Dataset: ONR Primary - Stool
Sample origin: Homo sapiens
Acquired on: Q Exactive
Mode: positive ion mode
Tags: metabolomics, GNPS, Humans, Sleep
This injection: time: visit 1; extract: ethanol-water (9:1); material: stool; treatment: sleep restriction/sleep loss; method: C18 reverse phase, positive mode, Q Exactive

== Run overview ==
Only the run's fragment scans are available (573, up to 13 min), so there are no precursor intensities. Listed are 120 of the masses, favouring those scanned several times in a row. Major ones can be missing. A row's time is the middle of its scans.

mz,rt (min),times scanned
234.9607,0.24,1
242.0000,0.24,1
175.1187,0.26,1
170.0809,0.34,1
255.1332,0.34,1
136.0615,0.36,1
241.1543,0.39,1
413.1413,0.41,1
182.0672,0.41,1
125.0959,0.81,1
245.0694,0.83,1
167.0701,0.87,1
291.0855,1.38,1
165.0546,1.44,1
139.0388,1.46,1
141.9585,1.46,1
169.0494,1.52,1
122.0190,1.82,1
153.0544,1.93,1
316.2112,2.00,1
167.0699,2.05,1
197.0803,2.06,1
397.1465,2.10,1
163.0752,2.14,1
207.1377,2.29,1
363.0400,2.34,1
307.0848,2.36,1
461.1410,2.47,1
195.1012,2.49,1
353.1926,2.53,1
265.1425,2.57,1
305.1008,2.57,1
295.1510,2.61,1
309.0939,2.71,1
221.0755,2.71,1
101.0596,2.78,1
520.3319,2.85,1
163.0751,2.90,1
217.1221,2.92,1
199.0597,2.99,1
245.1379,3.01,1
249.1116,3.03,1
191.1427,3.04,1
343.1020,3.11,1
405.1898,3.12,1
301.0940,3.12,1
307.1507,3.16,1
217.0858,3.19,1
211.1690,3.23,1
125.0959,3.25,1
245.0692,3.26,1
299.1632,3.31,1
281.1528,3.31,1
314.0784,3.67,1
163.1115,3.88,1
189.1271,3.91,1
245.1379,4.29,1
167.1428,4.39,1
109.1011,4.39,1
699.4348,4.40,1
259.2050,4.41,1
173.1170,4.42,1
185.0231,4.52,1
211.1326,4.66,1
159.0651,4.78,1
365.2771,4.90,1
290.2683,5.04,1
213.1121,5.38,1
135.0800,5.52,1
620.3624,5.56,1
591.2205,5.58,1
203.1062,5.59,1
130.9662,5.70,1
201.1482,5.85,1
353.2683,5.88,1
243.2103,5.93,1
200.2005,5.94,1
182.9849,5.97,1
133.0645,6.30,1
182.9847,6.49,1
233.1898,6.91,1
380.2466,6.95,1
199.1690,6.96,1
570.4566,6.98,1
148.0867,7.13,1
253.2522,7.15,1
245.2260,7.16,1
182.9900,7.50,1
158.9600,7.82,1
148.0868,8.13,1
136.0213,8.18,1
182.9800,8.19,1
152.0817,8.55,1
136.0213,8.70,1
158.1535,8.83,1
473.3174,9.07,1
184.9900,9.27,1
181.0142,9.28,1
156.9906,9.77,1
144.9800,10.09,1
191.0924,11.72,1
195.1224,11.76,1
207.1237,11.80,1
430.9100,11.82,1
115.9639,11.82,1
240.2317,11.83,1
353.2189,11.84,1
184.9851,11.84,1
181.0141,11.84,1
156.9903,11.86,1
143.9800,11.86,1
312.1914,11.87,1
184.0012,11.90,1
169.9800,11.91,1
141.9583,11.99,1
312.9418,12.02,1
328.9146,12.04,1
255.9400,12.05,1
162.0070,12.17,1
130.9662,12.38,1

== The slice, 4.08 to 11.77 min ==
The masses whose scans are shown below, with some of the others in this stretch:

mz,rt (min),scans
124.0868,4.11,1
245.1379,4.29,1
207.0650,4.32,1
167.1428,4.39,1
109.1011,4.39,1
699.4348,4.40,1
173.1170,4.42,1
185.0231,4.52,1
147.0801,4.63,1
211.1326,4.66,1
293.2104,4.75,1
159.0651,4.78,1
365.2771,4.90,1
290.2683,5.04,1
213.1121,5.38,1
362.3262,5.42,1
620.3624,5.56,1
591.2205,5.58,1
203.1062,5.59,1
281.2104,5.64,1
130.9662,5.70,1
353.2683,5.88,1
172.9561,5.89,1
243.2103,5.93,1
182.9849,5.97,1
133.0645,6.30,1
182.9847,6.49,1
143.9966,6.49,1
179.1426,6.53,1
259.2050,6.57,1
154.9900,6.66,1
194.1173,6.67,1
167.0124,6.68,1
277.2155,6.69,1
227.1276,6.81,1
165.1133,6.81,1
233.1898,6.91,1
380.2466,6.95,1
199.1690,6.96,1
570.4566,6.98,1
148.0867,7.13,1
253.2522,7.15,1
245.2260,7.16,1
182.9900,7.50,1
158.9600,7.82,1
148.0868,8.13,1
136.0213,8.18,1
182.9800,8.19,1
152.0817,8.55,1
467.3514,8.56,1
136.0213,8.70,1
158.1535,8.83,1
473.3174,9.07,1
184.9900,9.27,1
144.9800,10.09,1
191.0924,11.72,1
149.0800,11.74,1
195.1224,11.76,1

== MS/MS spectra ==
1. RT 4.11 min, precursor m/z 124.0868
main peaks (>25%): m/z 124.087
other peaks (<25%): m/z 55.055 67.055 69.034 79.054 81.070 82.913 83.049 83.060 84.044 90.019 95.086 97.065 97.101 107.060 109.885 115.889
The ion is C6H10N3+. (p = 1.00).
Peak formulas, by exact mass:
- 124.087 C6H10N3+ precursor
- 107.060 C6H7N2+ loss of NH3
- 83.060 C4H7N2+ loss of C2H3N
- 67.055 C5H7+ loss of CH3N3
- 55.055 C4H7+ loss of C2H3N3

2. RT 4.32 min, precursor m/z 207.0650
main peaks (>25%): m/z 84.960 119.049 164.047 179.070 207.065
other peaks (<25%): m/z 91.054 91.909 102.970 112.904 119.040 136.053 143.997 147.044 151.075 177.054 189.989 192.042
C11H11O4+; most likely C11H10O4 as [M+H]+. No structure assigned. (p = 0.94).
Peak formulas, by exact mass:
- 207.065 C11H11O4+ precursor
- 192.042 C10H8O4+•
- 179.070 C10H11O3+ loss of CO
- 177.054 C10H9O3+ loss of CH2O
- 164.047 C9H8O3+•
- 151.075 C9H11O2+ loss of C2O2
- 147.044 C9H7O2+ loss of C2H4O2
- 136.053 C8H8O2+•
- 119.049 C8H7O+ loss of C3H4O3
- 91.054 C7H7+

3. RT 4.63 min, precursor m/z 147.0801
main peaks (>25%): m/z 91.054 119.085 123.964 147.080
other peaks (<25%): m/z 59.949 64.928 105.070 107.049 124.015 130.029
The ion is C10H11O+.

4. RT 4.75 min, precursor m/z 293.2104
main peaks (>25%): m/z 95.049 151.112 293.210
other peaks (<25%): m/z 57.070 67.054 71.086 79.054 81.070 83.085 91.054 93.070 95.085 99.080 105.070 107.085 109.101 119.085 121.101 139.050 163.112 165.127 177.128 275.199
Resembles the [M+H-H2O]+ spectrum of FA 18:3;O (m/z 277.2162); the precursor differs by +O. That gives C18H29O3+. The scaffold is a hypothesis.
Peak formulas, by exact mass:
- 293.210 C18H29O3+ precursor
- 177.128 C12H17O+
- 165.127 C11H17O+
- 163.112 C11H15O+
- 151.112 C10H15O+
- 121.101 C9H13+
- 119.085 C9H11+
- 109.101 C8H13+
- 107.085 C8H11+
- 105.070 C8H9+
- 99.080 C6H11O+
- 95.085 C7H11+
- 95.049 C6H7O+
- 93.070 C7H9+
- 91.054 C7H7+
- 83.085 C6H11+
- 81.070 C6H9+
- 79.054 C6H7+
- 71.086 C5H11+
- 67.054 C5H7+
- 57.070 C4H9+

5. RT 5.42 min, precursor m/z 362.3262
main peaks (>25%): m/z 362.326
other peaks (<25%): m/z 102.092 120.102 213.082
The ion is C20H44NO4+. (p = 0.98). Class: Organonitrogen compounds.
Peak formulas, by exact mass:
- 362.326 C20H44NO4+ precursor
- 120.102 C5H14NO2+
- 102.092 C5H12NO+
Candidates for C20H44NO4 [M]+, with the chance of each:
- 0.12 CCCCCCCCCCCCOC(C(C)O)[N+](C)(CCO)CCO
- 0.07 CCCCCCCCCC(CC)OC(C(C)O)[N+](C)(CCO)CCO
- 0.04 CCCCCCCCCCCCOCC(O)C[N+](C)(CCO)CCO
- 0.77 other

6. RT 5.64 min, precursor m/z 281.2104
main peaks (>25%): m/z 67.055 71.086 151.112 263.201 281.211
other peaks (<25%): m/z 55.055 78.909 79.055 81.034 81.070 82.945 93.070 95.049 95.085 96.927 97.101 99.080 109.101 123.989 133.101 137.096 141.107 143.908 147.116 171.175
The ion is C17H29O3+. (p = 1.00).
Peak formulas, by exact mass:
- 281.211 C17H29O3+ precursor
- 263.201 C17H27O2+ loss of H2O
- 171.175 C11H23O+
- 151.112 C10H15O+
- 147.116 C11H15+
- 137.096 C9H13O+
- 133.101 C10H13+
- 109.101 C8H13+
- 99.080 C6H11O+
- 97.101 C7H13+
- 95.085 C7H11+
- 95.049 C6H7O+
- 93.070 C7H9+
- 81.070 C6H9+
- 81.034 C5H5O+
- 79.055 C6H7+
- 71.086 C5H11+
- 67.055 C5H7+
- 55.055 C4H7+

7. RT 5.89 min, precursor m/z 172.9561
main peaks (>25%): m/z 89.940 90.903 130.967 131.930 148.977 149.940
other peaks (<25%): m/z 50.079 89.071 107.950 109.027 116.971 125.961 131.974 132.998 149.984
Likely inorganic or metal-containing ion. (p = 0.80)

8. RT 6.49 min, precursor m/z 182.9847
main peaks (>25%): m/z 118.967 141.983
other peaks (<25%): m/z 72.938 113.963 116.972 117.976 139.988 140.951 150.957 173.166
Likely inorganic or metal-containing ion. (p = 0.80)

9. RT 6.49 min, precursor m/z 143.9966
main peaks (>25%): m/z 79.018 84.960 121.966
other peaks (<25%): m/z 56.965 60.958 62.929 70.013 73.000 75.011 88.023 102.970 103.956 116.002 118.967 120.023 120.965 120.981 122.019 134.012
Likely inorganic or metal-containing ion. This scan alone may not settle the call. (p = 0.78)

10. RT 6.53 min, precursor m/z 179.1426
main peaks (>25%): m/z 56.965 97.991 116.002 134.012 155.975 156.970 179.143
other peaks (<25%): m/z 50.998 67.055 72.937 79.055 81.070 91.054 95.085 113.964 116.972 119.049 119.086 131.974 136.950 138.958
Tentative composition C12H19O+. Much of the strong signal is not assigned to this ion.

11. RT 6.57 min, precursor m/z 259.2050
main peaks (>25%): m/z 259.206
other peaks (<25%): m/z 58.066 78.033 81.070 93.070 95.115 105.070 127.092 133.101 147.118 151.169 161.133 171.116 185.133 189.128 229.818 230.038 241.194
Tentative composition C18H27O+. (p = 0.89).
Peak formulas, by exact mass:
- 259.206 C18H27O+ precursor
- 241.194 C18H25+ loss of H2O
- 189.128 C13H17O+ loss of C5H10
- 185.133 C14H17+ loss of C4H10O
- 171.116 C13H15+ loss of C5H12O
- 161.133 C12H17+ loss of C6H10O
- 147.118 C11H15+
- 133.101 C10H13+
- 105.070 C8H9+
- 93.070 C7H9+
- 81.070 C6H9+
Candidates, with the chance of each:
- 0.13 CC12C=CCC1C1CCC3=C(CCC(O)C3)C1CC2 as [M+H]+
- 0.10 CC12CCC3C4CCCC=C4CCC3C1CCC2=O as [M+H]+
- 0.08 Bolandiol, CC12CCC3C4CCC(O)C=C4CCC3C1CCC2O as [M+H-H2O]+
- 0.07 CC12C=CCC1C1CCC3=CC(O)CCC3C1CC2 as [M+H]+
- 0.62 other

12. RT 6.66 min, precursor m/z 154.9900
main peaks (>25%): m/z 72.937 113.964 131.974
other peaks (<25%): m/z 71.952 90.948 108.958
Likely inorganic or metal-containing ion. (p = 0.80)

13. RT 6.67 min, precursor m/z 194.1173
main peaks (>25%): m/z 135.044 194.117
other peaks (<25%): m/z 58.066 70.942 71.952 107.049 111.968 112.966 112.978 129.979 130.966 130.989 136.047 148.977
C11H16NO2+; most likely C11H16NO2 as [M]+. No structure assigned. (p = 0.80).
Peak formulas, by exact mass:
- 194.117 C11H16NO2+ precursor
- 135.044 C8H7O2+ loss of C3H9N
- 58.066 C3H8N+
Candidates for C11H16NO2 [M]+, with the chance of each:
- 0.48 (4-carboxyphenyl)methyl-trimethylazanium, C[N+](C)(C)Cc1ccc(C(=O)O)cc1
- 0.03 (3-carboxyphenyl)methyl-trimethylazanium, C[N+](C)(C)Cc1cccc(C(=O)O)c1
- 0.49 other

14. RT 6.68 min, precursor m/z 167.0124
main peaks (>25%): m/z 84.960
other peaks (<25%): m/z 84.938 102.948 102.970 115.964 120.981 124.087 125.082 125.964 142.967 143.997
Likely inorganic or metal-containing ion. (p = 0.80)

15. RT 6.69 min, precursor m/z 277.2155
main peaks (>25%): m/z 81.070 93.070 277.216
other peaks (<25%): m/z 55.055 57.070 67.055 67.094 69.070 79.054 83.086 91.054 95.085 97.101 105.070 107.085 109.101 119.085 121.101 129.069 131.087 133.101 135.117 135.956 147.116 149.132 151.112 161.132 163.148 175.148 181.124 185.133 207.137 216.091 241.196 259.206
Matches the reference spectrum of FA 18:3;O: C18H30O3, ion [M+H-H2O]+.
Peak formulas, by exact mass:
- 277.216 C18H29O2+ precursor
- 259.206 C18H27O+ loss of H2O
- 175.148 C13H19+
- 163.148 C12H19+
- 161.132 C12H17+
- 149.132 C11H17+
- 147.116 C11H15+
- 135.117 C10H15+
- 133.101 C10H13+
- 121.101 C9H13+
- 119.085 C9H11+
- 109.101 C8H13+
- 107.085 C8H11+
- 105.070 C8H9+
- 97.101 C7H13+
- 95.085 C7H11+
- 93.070 C7H9+
- 91.054 C7H7+
- 83.086 C6H11+
- 81.070 C6H9+
- 79.054 C6H7+
- 69.070 C5H9+
- 67.055 C5H7+
- 57.070 C4H9+
- 55.055 C4H7+

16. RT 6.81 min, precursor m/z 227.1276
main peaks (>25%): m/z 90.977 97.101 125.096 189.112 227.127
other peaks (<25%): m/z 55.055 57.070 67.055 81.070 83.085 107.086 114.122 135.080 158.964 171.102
The ion is C12H19O4+. (p = 0.99).
Peak formulas, by exact mass:
- 227.127 C12H19O4+ precursor
- 189.112 C9H17O4+ loss of C3H2
- 171.102 C9H15O3+ loss of C3H4O
- 135.080 C9H11O+ loss of C3H8O3
- 125.096 C8H13O+
- 107.086 C8H11+
- 97.101 C7H13+
- 83.085 C6H11+
- 81.070 C6H9+
- 67.055 C5H7+
- 57.070 C4H9+
- 55.055 C4H7+

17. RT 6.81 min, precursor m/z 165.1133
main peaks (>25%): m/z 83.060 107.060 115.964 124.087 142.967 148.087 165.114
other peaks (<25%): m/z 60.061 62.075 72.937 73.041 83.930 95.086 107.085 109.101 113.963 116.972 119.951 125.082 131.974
Tentative composition C8H13N4+. (p = 0.80).
Peak formulas, by exact mass:
- 165.114 C8H13N4+ precursor
- 148.087 C8H10N3+ loss of NH3
- 125.082 C5H9N4+ loss of C3H4
- 124.087 C6H10N3+ loss of C2H3N
- 107.060 C6H7N2+ loss of C2H6N2
- 83.060 C4H7N2+ loss of C4H6N2

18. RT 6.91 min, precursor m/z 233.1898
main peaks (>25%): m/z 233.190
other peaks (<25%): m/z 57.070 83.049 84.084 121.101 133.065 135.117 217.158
The ion is C16H25O+. (p = 0.98).
Peak formulas, by exact mass:
- 233.190 C16H25O+ precursor
- 217.158 C15H21O+ loss of CH4
- 135.117 C10H15+ loss of C6H10O
- 133.065 C9H9O+
- 121.101 C9H13+
- 83.049 C5H7O+
- 57.070 C4H9+

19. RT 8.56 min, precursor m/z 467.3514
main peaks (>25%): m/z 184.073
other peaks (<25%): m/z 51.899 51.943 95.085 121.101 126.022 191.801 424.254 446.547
Low-mass fragments fit 121.101 C9H13+, 95.085 C7H11+. Formula: undetermined. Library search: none.

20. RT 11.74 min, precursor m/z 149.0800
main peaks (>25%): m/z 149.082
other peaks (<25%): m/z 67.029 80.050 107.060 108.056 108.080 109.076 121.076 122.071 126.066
The ion is C7H9N4+. (p = 0.91).
Peak formulas, by exact mass:
- 149.082 C7H9N4+ precursor
- 122.071 C6H8N3+ loss of HCN
- 109.076 C6H9N2+ loss of CN2
- 108.056 C5H6N3+ loss of C2H3N
- 107.060 C6H7N2+ loss of CH2N2
- 80.050 C5H6N+ loss of C2H3N3
- 67.029 C3H3N2+ loss of C4H6N2

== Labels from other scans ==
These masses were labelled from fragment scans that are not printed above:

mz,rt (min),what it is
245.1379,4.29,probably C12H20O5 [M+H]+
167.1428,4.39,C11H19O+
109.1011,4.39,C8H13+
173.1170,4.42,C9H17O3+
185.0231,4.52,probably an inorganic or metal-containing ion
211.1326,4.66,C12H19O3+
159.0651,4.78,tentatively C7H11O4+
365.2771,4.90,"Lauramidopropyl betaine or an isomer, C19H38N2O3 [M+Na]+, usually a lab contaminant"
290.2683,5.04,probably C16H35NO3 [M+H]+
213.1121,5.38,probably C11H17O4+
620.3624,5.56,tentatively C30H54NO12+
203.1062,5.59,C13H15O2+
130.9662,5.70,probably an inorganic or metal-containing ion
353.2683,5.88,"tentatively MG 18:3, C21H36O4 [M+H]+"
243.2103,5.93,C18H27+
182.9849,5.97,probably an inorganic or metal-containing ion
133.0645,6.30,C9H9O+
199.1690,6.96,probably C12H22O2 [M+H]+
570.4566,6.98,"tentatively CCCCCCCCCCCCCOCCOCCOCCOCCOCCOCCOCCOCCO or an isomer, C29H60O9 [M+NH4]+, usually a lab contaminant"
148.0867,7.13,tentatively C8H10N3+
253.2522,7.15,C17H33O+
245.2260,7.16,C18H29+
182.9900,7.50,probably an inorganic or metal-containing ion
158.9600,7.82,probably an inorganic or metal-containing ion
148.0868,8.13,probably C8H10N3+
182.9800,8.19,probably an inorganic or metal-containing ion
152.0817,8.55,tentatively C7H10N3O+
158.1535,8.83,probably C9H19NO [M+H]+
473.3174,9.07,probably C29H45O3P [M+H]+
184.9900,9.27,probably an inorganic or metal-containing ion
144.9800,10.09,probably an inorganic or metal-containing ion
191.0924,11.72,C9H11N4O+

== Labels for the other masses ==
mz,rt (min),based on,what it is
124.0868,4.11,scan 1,C6H10N3+
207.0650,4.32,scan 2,probably C11H10O4 [M+H]+
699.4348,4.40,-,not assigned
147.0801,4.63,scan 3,probably C10H11O+
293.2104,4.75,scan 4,C18H29O3+
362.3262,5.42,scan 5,C20H44NO4+
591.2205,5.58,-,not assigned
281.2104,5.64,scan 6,C17H29O3+
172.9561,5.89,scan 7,probably an inorganic or metal-containing ion
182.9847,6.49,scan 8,probably an inorganic or metal-containing ion
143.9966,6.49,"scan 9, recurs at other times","probably an inorganic or metal-containing ion (perhaps background, or a peak's tail)"
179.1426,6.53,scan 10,tentatively C12H19O+ (the spectrum may be mixed)
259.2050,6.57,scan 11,tentatively C18H27O+
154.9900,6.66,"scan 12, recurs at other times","probably an inorganic or metal-containing ion (perhaps background, or a peak's tail)"
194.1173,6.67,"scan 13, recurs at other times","probably C11H16NO2 [M]+ (perhaps background, or a peak's tail)"
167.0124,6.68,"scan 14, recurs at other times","probably an inorganic or metal-containing ion (perhaps background, or a peak's tail)"
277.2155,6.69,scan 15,"putatively FA 18:3;O, C18H30O3 [M+H-H2O]+"
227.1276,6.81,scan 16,C12H19O4+
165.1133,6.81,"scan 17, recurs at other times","tentatively C8H13N4+ (perhaps background, or a peak's tail)"
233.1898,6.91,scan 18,C16H25O+
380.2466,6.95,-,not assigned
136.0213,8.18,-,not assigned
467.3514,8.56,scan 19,not assigned
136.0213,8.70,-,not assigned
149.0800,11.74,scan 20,C7H9N4+
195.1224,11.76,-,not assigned